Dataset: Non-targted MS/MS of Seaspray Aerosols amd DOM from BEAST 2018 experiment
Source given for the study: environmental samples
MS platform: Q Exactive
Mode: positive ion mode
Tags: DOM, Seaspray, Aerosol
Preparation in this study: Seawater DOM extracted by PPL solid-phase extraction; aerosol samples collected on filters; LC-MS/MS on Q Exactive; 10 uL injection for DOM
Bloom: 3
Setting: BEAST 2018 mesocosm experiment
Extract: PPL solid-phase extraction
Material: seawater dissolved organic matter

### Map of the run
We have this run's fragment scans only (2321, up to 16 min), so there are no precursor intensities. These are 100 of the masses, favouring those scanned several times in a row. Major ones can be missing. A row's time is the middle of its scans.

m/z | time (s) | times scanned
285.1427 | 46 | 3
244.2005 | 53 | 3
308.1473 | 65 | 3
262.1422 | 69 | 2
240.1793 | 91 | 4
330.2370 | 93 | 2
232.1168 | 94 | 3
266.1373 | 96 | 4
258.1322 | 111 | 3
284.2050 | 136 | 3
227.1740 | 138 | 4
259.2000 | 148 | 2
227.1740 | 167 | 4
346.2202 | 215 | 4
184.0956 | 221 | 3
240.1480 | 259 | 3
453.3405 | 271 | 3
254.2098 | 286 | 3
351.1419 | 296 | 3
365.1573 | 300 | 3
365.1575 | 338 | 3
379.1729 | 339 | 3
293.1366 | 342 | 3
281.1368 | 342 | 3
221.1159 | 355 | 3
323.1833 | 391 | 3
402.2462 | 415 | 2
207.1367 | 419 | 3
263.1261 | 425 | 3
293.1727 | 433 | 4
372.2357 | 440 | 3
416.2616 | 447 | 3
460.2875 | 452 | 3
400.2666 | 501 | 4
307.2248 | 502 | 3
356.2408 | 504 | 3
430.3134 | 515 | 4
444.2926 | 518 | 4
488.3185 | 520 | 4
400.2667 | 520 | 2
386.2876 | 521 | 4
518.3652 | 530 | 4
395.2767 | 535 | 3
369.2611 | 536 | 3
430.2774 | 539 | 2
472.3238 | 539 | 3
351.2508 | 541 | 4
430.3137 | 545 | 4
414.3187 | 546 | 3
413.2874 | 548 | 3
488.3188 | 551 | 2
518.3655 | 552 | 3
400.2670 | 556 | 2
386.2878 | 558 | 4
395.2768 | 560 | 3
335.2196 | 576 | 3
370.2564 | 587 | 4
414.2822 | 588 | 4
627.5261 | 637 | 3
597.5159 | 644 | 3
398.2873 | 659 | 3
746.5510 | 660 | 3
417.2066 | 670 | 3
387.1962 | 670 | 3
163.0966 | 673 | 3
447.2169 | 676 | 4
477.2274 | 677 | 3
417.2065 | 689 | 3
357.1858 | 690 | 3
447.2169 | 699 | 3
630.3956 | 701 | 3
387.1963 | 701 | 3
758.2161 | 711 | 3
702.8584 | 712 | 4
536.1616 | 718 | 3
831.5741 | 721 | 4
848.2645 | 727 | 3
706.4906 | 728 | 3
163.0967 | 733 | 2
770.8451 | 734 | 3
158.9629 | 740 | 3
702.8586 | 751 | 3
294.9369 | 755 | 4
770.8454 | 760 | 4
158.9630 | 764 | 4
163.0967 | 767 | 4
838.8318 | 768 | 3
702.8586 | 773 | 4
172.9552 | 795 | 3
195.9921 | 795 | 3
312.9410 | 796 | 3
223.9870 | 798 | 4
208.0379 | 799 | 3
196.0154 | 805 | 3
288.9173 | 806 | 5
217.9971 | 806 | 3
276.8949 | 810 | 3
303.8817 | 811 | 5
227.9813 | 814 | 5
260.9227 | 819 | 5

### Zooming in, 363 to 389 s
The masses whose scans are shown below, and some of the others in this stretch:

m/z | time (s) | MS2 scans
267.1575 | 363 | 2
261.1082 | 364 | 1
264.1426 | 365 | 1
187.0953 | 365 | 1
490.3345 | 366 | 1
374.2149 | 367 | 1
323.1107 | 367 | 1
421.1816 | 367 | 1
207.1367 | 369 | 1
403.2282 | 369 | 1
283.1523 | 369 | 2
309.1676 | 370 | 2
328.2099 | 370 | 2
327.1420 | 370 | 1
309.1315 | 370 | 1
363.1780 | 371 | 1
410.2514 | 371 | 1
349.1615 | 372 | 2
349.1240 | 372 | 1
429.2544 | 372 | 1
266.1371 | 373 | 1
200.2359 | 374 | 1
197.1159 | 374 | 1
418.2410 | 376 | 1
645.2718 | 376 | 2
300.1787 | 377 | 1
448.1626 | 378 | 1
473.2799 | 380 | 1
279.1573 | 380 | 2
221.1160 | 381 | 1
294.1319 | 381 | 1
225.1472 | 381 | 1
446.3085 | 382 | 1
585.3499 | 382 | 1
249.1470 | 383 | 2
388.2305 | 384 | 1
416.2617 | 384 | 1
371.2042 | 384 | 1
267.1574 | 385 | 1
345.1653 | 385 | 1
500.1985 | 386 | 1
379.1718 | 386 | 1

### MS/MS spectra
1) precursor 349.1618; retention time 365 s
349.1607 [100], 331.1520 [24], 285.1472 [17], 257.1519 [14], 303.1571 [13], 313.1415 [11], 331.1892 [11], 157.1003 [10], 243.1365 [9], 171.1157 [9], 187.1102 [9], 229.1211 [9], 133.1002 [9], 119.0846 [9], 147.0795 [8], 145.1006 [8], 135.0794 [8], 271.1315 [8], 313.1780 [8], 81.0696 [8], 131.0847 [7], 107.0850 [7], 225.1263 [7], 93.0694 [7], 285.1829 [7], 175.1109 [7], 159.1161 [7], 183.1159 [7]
C19H25O6+; most likely C19H24O6 as [M+H]+. No structure assigned.
Annotated peaks:
  349.1607 C19H25O6+ (precursor)
  331.1520 C19H23O5+ (H2O lost)
  313.1415 C19H21O4+ (2 H2O lost)
  303.1571 C18H23O4+ (CH2O2 lost)
  285.1472 C18H21O3+ (CH2O2 + H2O lost)
  271.1315 C17H19O3+ (C2H6O3 lost)
  257.1519 C17H21O2+ (C2H4O4 lost)
  243.1365 C16H19O2+ (C3H6O4 lost)
  229.1211 C15H17O2+ (C4H8O4 lost)
  225.1263 C16H17O+ (C3H8O5 lost)
  187.1102 C13H15O+ (C6H10O5 lost)
  183.1159 C14H15+ (C5H10O6 lost)
  175.1109 C12H15O+ (C7H10O5 lost)
  171.1157 C13H15+ (C6H10O6 lost)
  159.1161 C12H15+ (C7H10O6 lost)
  157.1003 C12H13+ (C7H12O6 lost)
  147.0795 C10H11O+
  145.1006 C11H13+
  135.0794 C9H11O+
  133.1002 C10H13+
  131.0847 C10H11+
  119.0846 C9H11+
  107.0850 C8H11+
  93.0694 C7H9+
  81.0696 C6H9+

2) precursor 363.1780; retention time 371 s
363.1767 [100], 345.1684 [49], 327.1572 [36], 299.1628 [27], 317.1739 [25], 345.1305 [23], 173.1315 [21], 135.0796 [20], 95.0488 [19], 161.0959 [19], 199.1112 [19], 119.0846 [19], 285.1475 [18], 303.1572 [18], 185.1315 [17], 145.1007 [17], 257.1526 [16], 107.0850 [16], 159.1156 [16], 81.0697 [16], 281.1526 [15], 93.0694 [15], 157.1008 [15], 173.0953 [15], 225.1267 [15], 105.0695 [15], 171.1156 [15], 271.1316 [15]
C20H27O6+; most likely C20H26O6 as [M+H]+. No structure assigned.
Annotated peaks:
  363.1767 C20H27O6+ (precursor)
  345.1684 C20H25O5+ (H2O lost)
  327.1572 C20H23O4+ (2 H2O lost)
  303.1572 C18H23O4+ (C2H4O2 lost)
  299.1628 C19H23O3+ (CH2O2 + H2O lost)
  285.1475 C18H21O3+ (C2H6O3 lost)
  281.1526 C19H21O2+
  271.1316 C17H19O3+ (C3H8O3 lost)
  257.1526 C17H21O2+ (C3H6O4 lost)
  225.1267 C16H17O+ (C4H10O5 lost)
  199.1112 C14H15O+ (C6H12O5 lost)
  185.1315 C14H17+ (C6H10O6 lost)
  173.1315 C13H17+ (C7H10O6 lost)
  173.0953 C12H13O+ (C8H14O5 lost)
  171.1156 C13H15+ (C7H12O6 lost)
  161.0959 C11H13O+
  159.1156 C12H15+
  157.1008 C12H13+
  145.1007 C11H13+
  135.0796 C9H11O+
  119.0846 C9H11+
  107.0850 C8H11+
  105.0695 C8H9+
  95.0488 C6H7O+
  93.0694 C7H9+
  81.0697 C6H9+

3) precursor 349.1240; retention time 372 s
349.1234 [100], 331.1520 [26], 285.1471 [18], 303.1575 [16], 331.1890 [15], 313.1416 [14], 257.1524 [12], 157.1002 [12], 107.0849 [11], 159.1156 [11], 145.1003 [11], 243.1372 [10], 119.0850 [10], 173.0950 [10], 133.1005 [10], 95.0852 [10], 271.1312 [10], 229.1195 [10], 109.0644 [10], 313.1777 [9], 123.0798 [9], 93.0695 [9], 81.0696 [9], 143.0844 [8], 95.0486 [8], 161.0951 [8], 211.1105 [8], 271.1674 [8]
C16H22NaO7+; most likely C16H22O7 as [M+Na]+. No structure assigned. Another ion of the same compound would help confirm this.
Annotated peaks:
  349.1234 C16H22NaO7+ (precursor)
  211.1105 C15H15O+
  173.0950 C12H13O+ (C4H9NaO6 lost)
  161.0951 C11H13O+ (C5H9NaO6 lost)
  159.1156 C12H15+ (C4H7NaO7 lost)
  157.1002 C12H13+ (C4H9NaO7 lost)
  145.1003 C11H13+
  143.0844 C11H11+
  133.1005 C10H13+
  123.0798 C8H11O+
  119.0850 C9H11+
  109.0644 C7H9O+
  107.0849 C8H11+
  95.0852 C7H11+
  95.0486 C6H7O+
  93.0695 C7H9+
  81.0696 C6H9+

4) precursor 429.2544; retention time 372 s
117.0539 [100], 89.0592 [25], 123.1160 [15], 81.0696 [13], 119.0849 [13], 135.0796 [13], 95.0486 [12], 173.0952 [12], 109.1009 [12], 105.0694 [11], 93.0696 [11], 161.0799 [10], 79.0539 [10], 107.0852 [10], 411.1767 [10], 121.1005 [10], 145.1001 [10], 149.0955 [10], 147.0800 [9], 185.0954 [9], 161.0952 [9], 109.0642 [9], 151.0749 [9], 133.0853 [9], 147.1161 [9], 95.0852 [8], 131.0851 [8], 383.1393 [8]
By mass alone: 161.0799 C7H13O4+, 149.0955 C10H13O+, 147.1161 C11H15+, 145.1001 C11H13+, 135.0796 C9H11O+, 133.0853 C6H13O3+, 131.0851 C10H11+, 123.1160 C9H15+, 121.1005 C9H13+, 119.0849 C9H11+, 117.0539 C5H9O3+, 109.1009 C8H13+, 109.0642 C7H9O+, 107.0852 C8H11+, 105.0694 C8H9+, 95.0852 C7H11+, 95.0486 C6H7O+, 93.0696 C7H9+, 89.0592 C4H9O2+, 81.0696 C6H9+, 79.0539 C6H7+.

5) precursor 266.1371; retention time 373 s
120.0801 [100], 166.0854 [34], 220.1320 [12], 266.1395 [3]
Ion formula C14H20NO4+; adduct and structure open. Class: Carboxylic acids and derivatives.
Annotated peaks:
  266.1395 C14H20NO4+ (precursor)
  220.1320 C13H18NO2+ (CH2O2 lost)
  166.0854 C9H12NO2+ (C5H8O2 lost)
  120.0801 C8H10N+ (C6H10O4 lost)

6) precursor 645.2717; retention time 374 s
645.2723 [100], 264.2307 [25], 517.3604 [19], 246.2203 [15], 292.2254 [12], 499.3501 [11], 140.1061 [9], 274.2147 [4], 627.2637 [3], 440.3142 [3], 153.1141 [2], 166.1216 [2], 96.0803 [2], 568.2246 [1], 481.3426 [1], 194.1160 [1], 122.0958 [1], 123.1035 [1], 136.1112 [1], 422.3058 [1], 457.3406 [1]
By mass alone: 166.1216 C10H16NO+, 140.1061 C8H14NO+, 96.0803 C6H10N+.

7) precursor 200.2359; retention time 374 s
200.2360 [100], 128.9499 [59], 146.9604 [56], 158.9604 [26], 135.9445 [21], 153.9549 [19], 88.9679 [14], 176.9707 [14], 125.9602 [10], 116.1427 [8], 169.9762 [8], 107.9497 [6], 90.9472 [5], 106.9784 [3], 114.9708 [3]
Tentative composition C13H30N+. This spectrum alone may not be enough to confirm it. Much of the strong signal is not assigned to this ion.

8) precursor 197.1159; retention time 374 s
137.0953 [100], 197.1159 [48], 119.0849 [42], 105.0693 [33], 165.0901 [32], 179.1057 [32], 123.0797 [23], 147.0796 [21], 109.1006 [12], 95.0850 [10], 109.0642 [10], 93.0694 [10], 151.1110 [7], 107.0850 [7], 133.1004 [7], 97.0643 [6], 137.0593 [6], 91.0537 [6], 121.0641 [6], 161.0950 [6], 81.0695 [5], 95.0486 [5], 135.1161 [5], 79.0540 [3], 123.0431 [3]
Ion formula C11H17O3+; adduct and structure open.
Annotated peaks:
  197.1159 C11H17O3+ (precursor)
  179.1057 C11H15O2+ (H2O lost)
  165.0901 C10H13O2+ (CH4O lost)
  161.0950 C11H13O+ (2 H2O lost)
  151.1110 C10H15O+ (CH2O2 lost)
  147.0796 C10H11O+
  137.0953 C9H13O+ (C2H4O2 lost)
  137.0593 C8H9O2+ (C3H8O lost)
  135.1161 C10H15+ (CH2O3 lost)
  133.1004 C10H13+ (CH2O2 + H2O lost)
  123.0797 C8H11O+ (C3H6O2 lost)
  121.0641 C8H9O+ (C3H8O2 lost)
  119.0849 C9H11+ (C2H6O3 lost)
  109.1006 C8H13+ (C3H4O3 lost)
  109.0642 C7H9O+ (C4H8O2 lost)
  107.0850 C8H11+ (C3H6O3 lost)
  105.0693 C8H9+ (C3H8O3 lost)
  97.0643 C6H9O+ (C5H8O2 lost)
  95.0850 C7H11+ (C4H6O3 lost)
  95.0486 C6H7O+ (C5H10O2 lost)
  93.0694 C7H9+ (C4H8O3 lost)
  91.0537 C7H7+ (C4H10O3 lost)
  81.0695 C6H9+ (C5H8O3 lost)

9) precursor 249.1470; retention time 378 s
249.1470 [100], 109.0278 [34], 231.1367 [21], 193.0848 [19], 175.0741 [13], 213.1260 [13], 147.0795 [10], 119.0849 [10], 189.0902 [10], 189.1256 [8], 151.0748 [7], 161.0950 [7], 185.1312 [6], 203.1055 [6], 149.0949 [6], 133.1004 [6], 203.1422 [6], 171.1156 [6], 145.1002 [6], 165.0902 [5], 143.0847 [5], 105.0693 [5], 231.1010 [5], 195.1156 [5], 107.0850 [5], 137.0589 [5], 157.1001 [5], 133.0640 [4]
C15H21O3+; most likely C15H20O3 as [M+H]+. No structure assigned.
Annotated peaks:
  249.1470 C15H21O3+ (precursor)
  231.1367 C15H19O2+ (H2O lost)
  213.1260 C15H17O+ (2 H2O lost)
  203.1422 C14H19O+ (CH2O2 lost)
  203.1055 C13H15O2+ (C2H6O lost)
  195.1156 C15H15+ (3 H2O lost)
  193.0848 C11H13O3+ (C4H8 lost)
  189.1256 C13H17O+ (C2H4O2 lost)
  189.0902 C12H13O2+ (C3H8O lost)
  185.1312 C14H17+ (CH2O2 + H2O lost)
  175.0741 C11H11O2+ (C4H10O lost)
  171.1156 C13H15+ (C2H6O3 lost)
  165.0902 C10H13O2+ (C5H8O lost)
  161.0950 C11H13O+ (C4H8O2 lost)
  157.1001 C12H13+ (C3H8O3 lost)
  151.0748 C9H11O2+ (C6H10O lost)
  149.0949 C10H13O+ (C5H8O2 lost)
  147.0795 C10H11O+ (C5H10O2 lost)
  145.1002 C11H13+ (C4H8O3 lost)
  143.0847 C11H11+ (C4H10O3 lost)
  137.0589 C8H9O2+ (C7H12O lost)
  133.1004 C10H13+ (C5H8O3 lost)
  133.0640 C9H9O+ (C6H12O2 lost)
  119.0849 C9H11+ (C6H10O3 lost)
  109.0278 C6H5O2+ (C9H16O lost)
  107.0850 C8H11+ (C7H10O3 lost)
  105.0693 C8H9+ (C7H12O3 lost)

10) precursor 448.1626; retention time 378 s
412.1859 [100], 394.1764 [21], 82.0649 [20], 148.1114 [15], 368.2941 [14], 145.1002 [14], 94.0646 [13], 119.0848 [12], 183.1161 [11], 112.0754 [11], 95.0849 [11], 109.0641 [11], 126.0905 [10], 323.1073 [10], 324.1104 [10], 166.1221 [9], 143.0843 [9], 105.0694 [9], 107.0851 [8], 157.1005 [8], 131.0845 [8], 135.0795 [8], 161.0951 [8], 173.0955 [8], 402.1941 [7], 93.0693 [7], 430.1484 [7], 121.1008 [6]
Neutral losses: HCl to 412.1859. By mass alone: 157.1005 C12H13+, 148.1114 C10H14N+, 145.1002 C11H13+, 143.0843 C11H11+, 135.0795 C9H11O+, 131.0845 C10H11+, 126.0905 C7H12NO+, 121.1008 C9H13+, 119.0848 C9H11+, 112.0754 C6H10NO+, 109.0641 C7H9O+, 107.0851 C8H11+, 105.0694 C8H9+, 95.0849 C7H11+, 94.0646 C6H8N+, 93.0693 C7H9+, 82.0649 C5H8N+.

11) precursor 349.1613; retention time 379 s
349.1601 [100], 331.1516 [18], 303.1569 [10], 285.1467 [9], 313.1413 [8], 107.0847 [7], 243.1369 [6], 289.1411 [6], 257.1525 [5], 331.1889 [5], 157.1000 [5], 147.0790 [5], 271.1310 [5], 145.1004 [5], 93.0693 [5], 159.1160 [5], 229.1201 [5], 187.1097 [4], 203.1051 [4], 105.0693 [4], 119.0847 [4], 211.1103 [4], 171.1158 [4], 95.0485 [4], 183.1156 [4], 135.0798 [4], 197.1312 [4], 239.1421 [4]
Neutral losses: H2O to 331.1516, 2 H2O to 313.1413, CH2O2 to 303.1569, CH2O2 + H2O to 285.1467. Formula candidates: C19H25O6+, score 0.78. If right, neutral C19H24O6, [M+H]+. Under C19H25O6+: assigned product ions: 331.1516 C19H23O5+, 313.1413 C19H21O4+, 303.1569 C18H23O4+, 289.1411 C17H21O4+, 285.1467 C18H21O3+, 271.1310 C17H19O3+, 257.1525 C17H21O2+, 243.1369 C16H19O2+, 239.1421 C17H19O+, 229.1201 C15H17O2+, 211.1103 C15H15O+, 203.1051 C13H15O2+, 197.1312 C15H17+, 187.1097 C13H15O+, 183.1156 C14H15+, 171.1158 C13H15+, 159.1160 C12H15+, 157.1000 C12H13+, 147.0790 C10H11O+, 145.1004 C11H13+, 135.0798 C9H11O+, 119.0847 C9H11+, 107.0847 C8H11+, 105.0693 C8H9+, 95.0485 C6H7O+, 93.0693 C7H9+. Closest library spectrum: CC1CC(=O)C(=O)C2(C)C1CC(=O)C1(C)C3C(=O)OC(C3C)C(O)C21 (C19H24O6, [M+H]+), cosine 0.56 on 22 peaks; too weak to name it.

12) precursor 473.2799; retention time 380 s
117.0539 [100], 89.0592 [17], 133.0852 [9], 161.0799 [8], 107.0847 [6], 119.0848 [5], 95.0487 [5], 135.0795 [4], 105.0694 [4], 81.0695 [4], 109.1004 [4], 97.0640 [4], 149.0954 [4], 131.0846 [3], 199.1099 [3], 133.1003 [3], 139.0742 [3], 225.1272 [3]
By mass alone: 161.0799 C7H13O4+, 133.0852 C6H13O3+, 117.0539 C5H9O3+, 107.0847 C8H11+, 89.0592 C4H9O2+.

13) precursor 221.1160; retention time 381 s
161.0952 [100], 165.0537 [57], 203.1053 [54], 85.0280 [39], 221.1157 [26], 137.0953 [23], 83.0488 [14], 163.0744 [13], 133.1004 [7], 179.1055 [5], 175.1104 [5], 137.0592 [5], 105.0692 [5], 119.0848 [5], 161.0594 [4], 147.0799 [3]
Ion formula C13H17O3+; adduct and structure open.
Annotated peaks:
  221.1157 C13H17O3+ (precursor)
  203.1053 C13H15O2+ (H2O lost)
  179.1055 C11H15O2+ (C2H2O lost)
  175.1104 C12H15O+ (CH2O2 lost)
  165.0537 C9H9O3+ (C4H8 lost)
  163.0744 C10H11O2+ (C3H6O lost)
  161.0952 C11H13O+ (C2H4O2 lost)
  137.0953 C9H13O+ (C4H4O2 lost)
  137.0592 C8H9O2+ (C5H8O lost)
  133.1004 C10H13+ (C3H4O3 lost)
  119.0848 C9H11+ (C4H6O3 lost)
  105.0692 C8H9+ (C5H8O3 lost)
  85.0280 C4H5O2+ (C9H12O lost)
  83.0488 C5H7O+ (C8H10O2 lost)

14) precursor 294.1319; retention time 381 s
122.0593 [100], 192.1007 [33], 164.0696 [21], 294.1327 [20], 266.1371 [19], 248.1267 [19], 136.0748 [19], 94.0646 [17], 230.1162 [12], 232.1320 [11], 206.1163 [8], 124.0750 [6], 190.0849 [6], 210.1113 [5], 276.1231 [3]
Ion formula C15H20NO5+; adduct and structure open.
Annotated peaks:
  294.1327 C15H20NO5+ (precursor)
  266.1371 C14H20NO4+ (CO lost)
  248.1267 C14H18NO3+ (CH2O2 lost)
  232.1320 C14H18NO2+ (CH2O3 lost)
  230.1162 C14H16NO2+ (CH2O2 + H2O lost)
  210.1113 C11H16NO3+ (C4H4O2 lost)
  206.1163 C12H16NO2+ (C3H4O3 lost)
  192.1007 C11H14NO2+ (C4H6O3 lost)
  190.0849 C11H12NO2+ (C4H8O3 lost)
  164.0696 C9H10NO2+ (C6H10O3 lost)
  136.0748 C8H10NO+ (C7H10O4 lost)
  124.0750 C7H10NO+ (C8H10O4 lost)
  122.0593 C7H8NO+ (C8H12O4 lost)
  94.0646 C6H8N+

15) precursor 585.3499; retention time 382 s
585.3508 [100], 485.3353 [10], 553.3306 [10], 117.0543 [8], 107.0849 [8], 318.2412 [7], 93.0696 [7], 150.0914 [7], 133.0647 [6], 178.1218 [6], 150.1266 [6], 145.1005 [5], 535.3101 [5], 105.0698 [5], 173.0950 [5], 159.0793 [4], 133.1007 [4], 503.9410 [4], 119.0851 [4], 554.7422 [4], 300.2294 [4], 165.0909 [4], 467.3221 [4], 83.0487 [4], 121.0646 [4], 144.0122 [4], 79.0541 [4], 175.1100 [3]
Tentative composition C33H49N2O7+.
Annotated peaks:
  585.3508 C33H49N2O7+ (precursor)
  485.3353 C29H45N2O4+ (C4H4O3 lost)
  467.3221 C26H45NO6+•
  318.2412 C20H32NO2+
  300.2294 C20H30NO+
  178.1218 C11H16NO+
  175.1100 C12H15O+
  173.0950 C12H13O+
  165.0909 C10H13O2+
  159.0793 C11H11O+
  150.1266 C10H16N+
  145.1005 C11H13+
  133.1007 C10H13+
  133.0647 C9H9O+
  121.0646 C8H9O+
  119.0851 C9H11+
  117.0543 C5H9O3+
  107.0849 C8H11+
  105.0698 C8H9+
  93.0696 C7H9+
  83.0487 C5H7O+
  79.0541 C6H7+
Structure candidates for C33H48N2O7 [M+H]+, most likely first:
  palmerolide A, CC(C)=CC(=O)NC=CC(C)=CC(C)C1CC(C)=CC=CCCC(OC(N)=O)C(O)C=CC(O)CCCC=CC(=O)O1: 38%
  other: 62%

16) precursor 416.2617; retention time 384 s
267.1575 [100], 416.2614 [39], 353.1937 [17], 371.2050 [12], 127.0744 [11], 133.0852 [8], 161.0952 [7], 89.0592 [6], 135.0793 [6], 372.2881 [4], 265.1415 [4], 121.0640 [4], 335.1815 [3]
Neutral losses: C2H7N to 371.2050. Formula candidates: C21H38NO7+, score 0.74. Under C21H38NO7+: assigned ions: 371.2050 C19H31O7+, 353.1937 C19H29O6+, 267.1575 C15H23O4+, 161.0952 C11H13O+, 135.0793 C9H11O+, 133.0852 C6H13O3+, 127.0744 C7H11O2+, 89.0592 C4H9O2+.

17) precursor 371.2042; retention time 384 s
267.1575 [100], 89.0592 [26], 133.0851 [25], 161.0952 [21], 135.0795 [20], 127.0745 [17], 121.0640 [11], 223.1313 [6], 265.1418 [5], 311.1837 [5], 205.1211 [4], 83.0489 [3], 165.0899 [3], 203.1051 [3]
C19H31O7+; most likely C19H30O7 as [M+H]+. No structure assigned.
Annotated peaks:
  311.1837 C17H27O5+ (C2H4O2 lost)
  267.1575 C15H23O4+ (C4H8O3 lost)
  265.1418 C15H21O4+ (C4H10O3 lost)
  223.1313 C13H19O3+ (C6H12O4 lost)
  205.1211 C13H17O2+ (C6H14O5 lost)
  161.0952 C11H13O+
  135.0795 C9H11O+
  133.0851 C6H13O3+
  127.0745 C7H11O2+
  121.0640 C8H9O+
  89.0592 C4H9O2+

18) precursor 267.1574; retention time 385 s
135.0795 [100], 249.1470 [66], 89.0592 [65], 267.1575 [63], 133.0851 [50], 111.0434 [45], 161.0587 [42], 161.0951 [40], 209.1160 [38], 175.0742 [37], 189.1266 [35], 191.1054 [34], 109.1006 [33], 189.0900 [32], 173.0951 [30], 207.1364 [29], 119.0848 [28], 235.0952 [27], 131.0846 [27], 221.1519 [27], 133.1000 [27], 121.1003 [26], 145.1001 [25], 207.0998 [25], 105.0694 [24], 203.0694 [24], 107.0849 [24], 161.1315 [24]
Ion formula C15H23O4+; adduct and structure open.
Annotated peaks:
  267.1575 C15H23O4+ (precursor)
  249.1470 C15H21O3+ (H2O lost)
  221.1519 C14H21O2+ (CH2O2 lost)
  209.1160 C12H17O3+ (C3H6O lost)
  207.1364 C13H19O2+ (C2H4O2 lost)
  207.0998 C12H15O3+ (C3H8O lost)
  191.1054 C12H15O2+ (C3H8O2 lost)
  189.1266 C13H17O+ (C2H6O3 lost)
  189.0900 C12H13O2+
  173.0951 C12H13O+
  161.1315 C12H17+ (C3H6O4 lost)
  161.0951 C11H13O+ (C4H10O3 lost)
  145.1001 C11H13+ (C4H10O4 lost)
  135.0795 C9H11O+ (C6H12O3 lost)
  133.1000 C10H13+ (C5H10O4 lost)
  131.0846 C10H11+ (C5H12O4 lost)
  121.1003 C9H13+ (C6H10O4 lost)
  119.0848 C9H11+ (C6H12O4 lost)
  111.0434 C6H7O2+ (C9H16O2 lost)
  109.1006 C8H13+ (C7H10O4 lost)
  107.0849 C8H11+ (C7H12O4 lost)
  105.0694 C8H9+ (C7H14O4 lost)

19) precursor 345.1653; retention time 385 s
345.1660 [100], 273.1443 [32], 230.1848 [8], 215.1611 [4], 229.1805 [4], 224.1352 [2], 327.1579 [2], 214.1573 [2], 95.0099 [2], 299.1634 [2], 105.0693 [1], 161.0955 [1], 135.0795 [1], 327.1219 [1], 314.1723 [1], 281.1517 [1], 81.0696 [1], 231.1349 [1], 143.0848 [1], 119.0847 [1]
Tentative composition C18H26NaO5+.
Annotated peaks:
  345.1660 C18H26NaO5+ (precursor)
  273.1443 C15H22NaO3+ (C3H4O2 lost)
  105.0693 C8H9+
  95.0099 C3H4NaO2+

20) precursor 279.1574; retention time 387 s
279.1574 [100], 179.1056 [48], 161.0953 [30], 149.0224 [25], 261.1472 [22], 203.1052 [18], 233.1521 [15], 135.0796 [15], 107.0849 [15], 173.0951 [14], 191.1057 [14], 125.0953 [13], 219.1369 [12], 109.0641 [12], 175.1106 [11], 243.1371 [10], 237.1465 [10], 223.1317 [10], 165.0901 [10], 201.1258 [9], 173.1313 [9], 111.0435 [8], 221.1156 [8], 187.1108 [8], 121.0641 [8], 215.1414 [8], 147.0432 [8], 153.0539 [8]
Ion formula C16H23O4+; adduct and structure open.
Annotated peaks:
  279.1574 C16H23O4+ (precursor)
  261.1472 C16H21O3+ (H2O lost)
  243.1371 C16H19O2+ (2 H2O lost)
  237.1465 C14H21O3+ (C2H2O lost)
  233.1521 C15H21O2+ (CH2O2 lost)
  223.1317 C13H19O3+ (C3H4O lost)
  221.1156 C13H17O3+ (C3H6O lost)
  219.1369 C14H19O2+ (C2H4O2 lost)
  215.1414 C15H19O+ (CH2O2 + H2O lost)
  203.1052 C13H15O2+ (C3H8O2 lost)
  201.1258 C14H17O+ (C2H6O3 lost)
  191.1057 C12H15O2+ (C4H8O2 lost)
  187.1108 C13H15O+ (C3H8O3 lost)
  179.1056 C11H15O2+ (C5H8O2 lost)
  175.1106 C12H15O+ (C4H8O3 lost)
  173.1313 C13H17+ (C3H6O4 lost)
  173.0951 C12H13O+ (C4H10O3 lost)
  165.0901 C10H13O2+ (C6H10O2 lost)
  161.0953 C11H13O+ (C5H10O3 lost)
  153.0539 C8H9O3+ (C8H14O lost)
  149.0224 C8H5O3+ (C8H18O lost)
  147.0432 C9H7O2+ (C7H16O2 lost)
  135.0796 C9H11O+ (C7H12O3 lost)
  125.0953 C8H13O+ (C8H10O3 lost)
  121.0641 C8H9O+ (C8H14O3 lost)
  111.0435 C6H7O2+ (C10H16O2 lost)
  109.0641 C7H9O+ (C9H14O3 lost)
  107.0849 C8H11+ (C8H12O4 lost)

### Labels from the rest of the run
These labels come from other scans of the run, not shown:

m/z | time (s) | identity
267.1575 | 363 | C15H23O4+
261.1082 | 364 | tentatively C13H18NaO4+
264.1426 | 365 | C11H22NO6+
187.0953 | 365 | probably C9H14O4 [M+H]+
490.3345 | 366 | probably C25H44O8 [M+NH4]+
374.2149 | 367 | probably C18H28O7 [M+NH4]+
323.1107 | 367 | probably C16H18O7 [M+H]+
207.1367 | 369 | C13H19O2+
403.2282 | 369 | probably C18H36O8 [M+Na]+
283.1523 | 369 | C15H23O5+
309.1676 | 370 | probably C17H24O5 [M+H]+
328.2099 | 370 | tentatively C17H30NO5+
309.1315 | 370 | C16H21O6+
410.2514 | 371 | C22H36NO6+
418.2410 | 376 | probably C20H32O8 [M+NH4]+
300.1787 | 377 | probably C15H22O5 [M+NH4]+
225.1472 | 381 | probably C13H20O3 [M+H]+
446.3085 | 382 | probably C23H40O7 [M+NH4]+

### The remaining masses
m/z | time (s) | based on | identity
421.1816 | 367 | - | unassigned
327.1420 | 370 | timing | probably [M+H]+ of the molecule that gives 349.1240 (C16H22O7)
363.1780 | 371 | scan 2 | probably C20H26O6 [M+H]+
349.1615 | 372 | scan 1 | probably C19H24O6 [M+H]+
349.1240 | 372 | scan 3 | probably C16H22O7 [M+Na]+
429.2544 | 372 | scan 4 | unassigned
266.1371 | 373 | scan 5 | C14H20NO4+
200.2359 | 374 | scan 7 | tentatively C13H30N+ (the spectrum may be mixed)
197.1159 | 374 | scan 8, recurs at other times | C11H17O3+ (perhaps background, or a peak's tail)
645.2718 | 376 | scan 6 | unassigned
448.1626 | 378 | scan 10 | unassigned
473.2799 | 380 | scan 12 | unassigned
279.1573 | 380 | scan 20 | C16H23O4+
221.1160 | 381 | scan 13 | C13H17O3+
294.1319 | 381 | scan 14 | C15H20NO5+
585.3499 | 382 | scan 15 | tentatively C33H49N2O7+
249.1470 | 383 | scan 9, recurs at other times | probably C15H20O3 [M+H]+ (perhaps background, or a peak's tail)
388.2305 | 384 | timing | probably [M+NH4]+ of the molecule that gives 371.2042 (C19H30O7)
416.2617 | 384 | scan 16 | unassigned
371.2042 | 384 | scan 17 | probably C19H30O7 [M+H]+
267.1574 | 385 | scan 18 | C15H23O4+
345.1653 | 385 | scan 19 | tentatively C18H26NaO5+
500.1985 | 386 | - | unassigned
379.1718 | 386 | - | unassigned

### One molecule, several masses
- At 372 s, 2 masses probably come from one molecule, C16H22O7: 349.1240 [M+Na]+ and 327.1420 [M+H]+.
- At 384 s, 2 masses probably come from one molecule, C19H30O7: 371.2042 [M+H]+ and 388.2305 [M+NH4]+.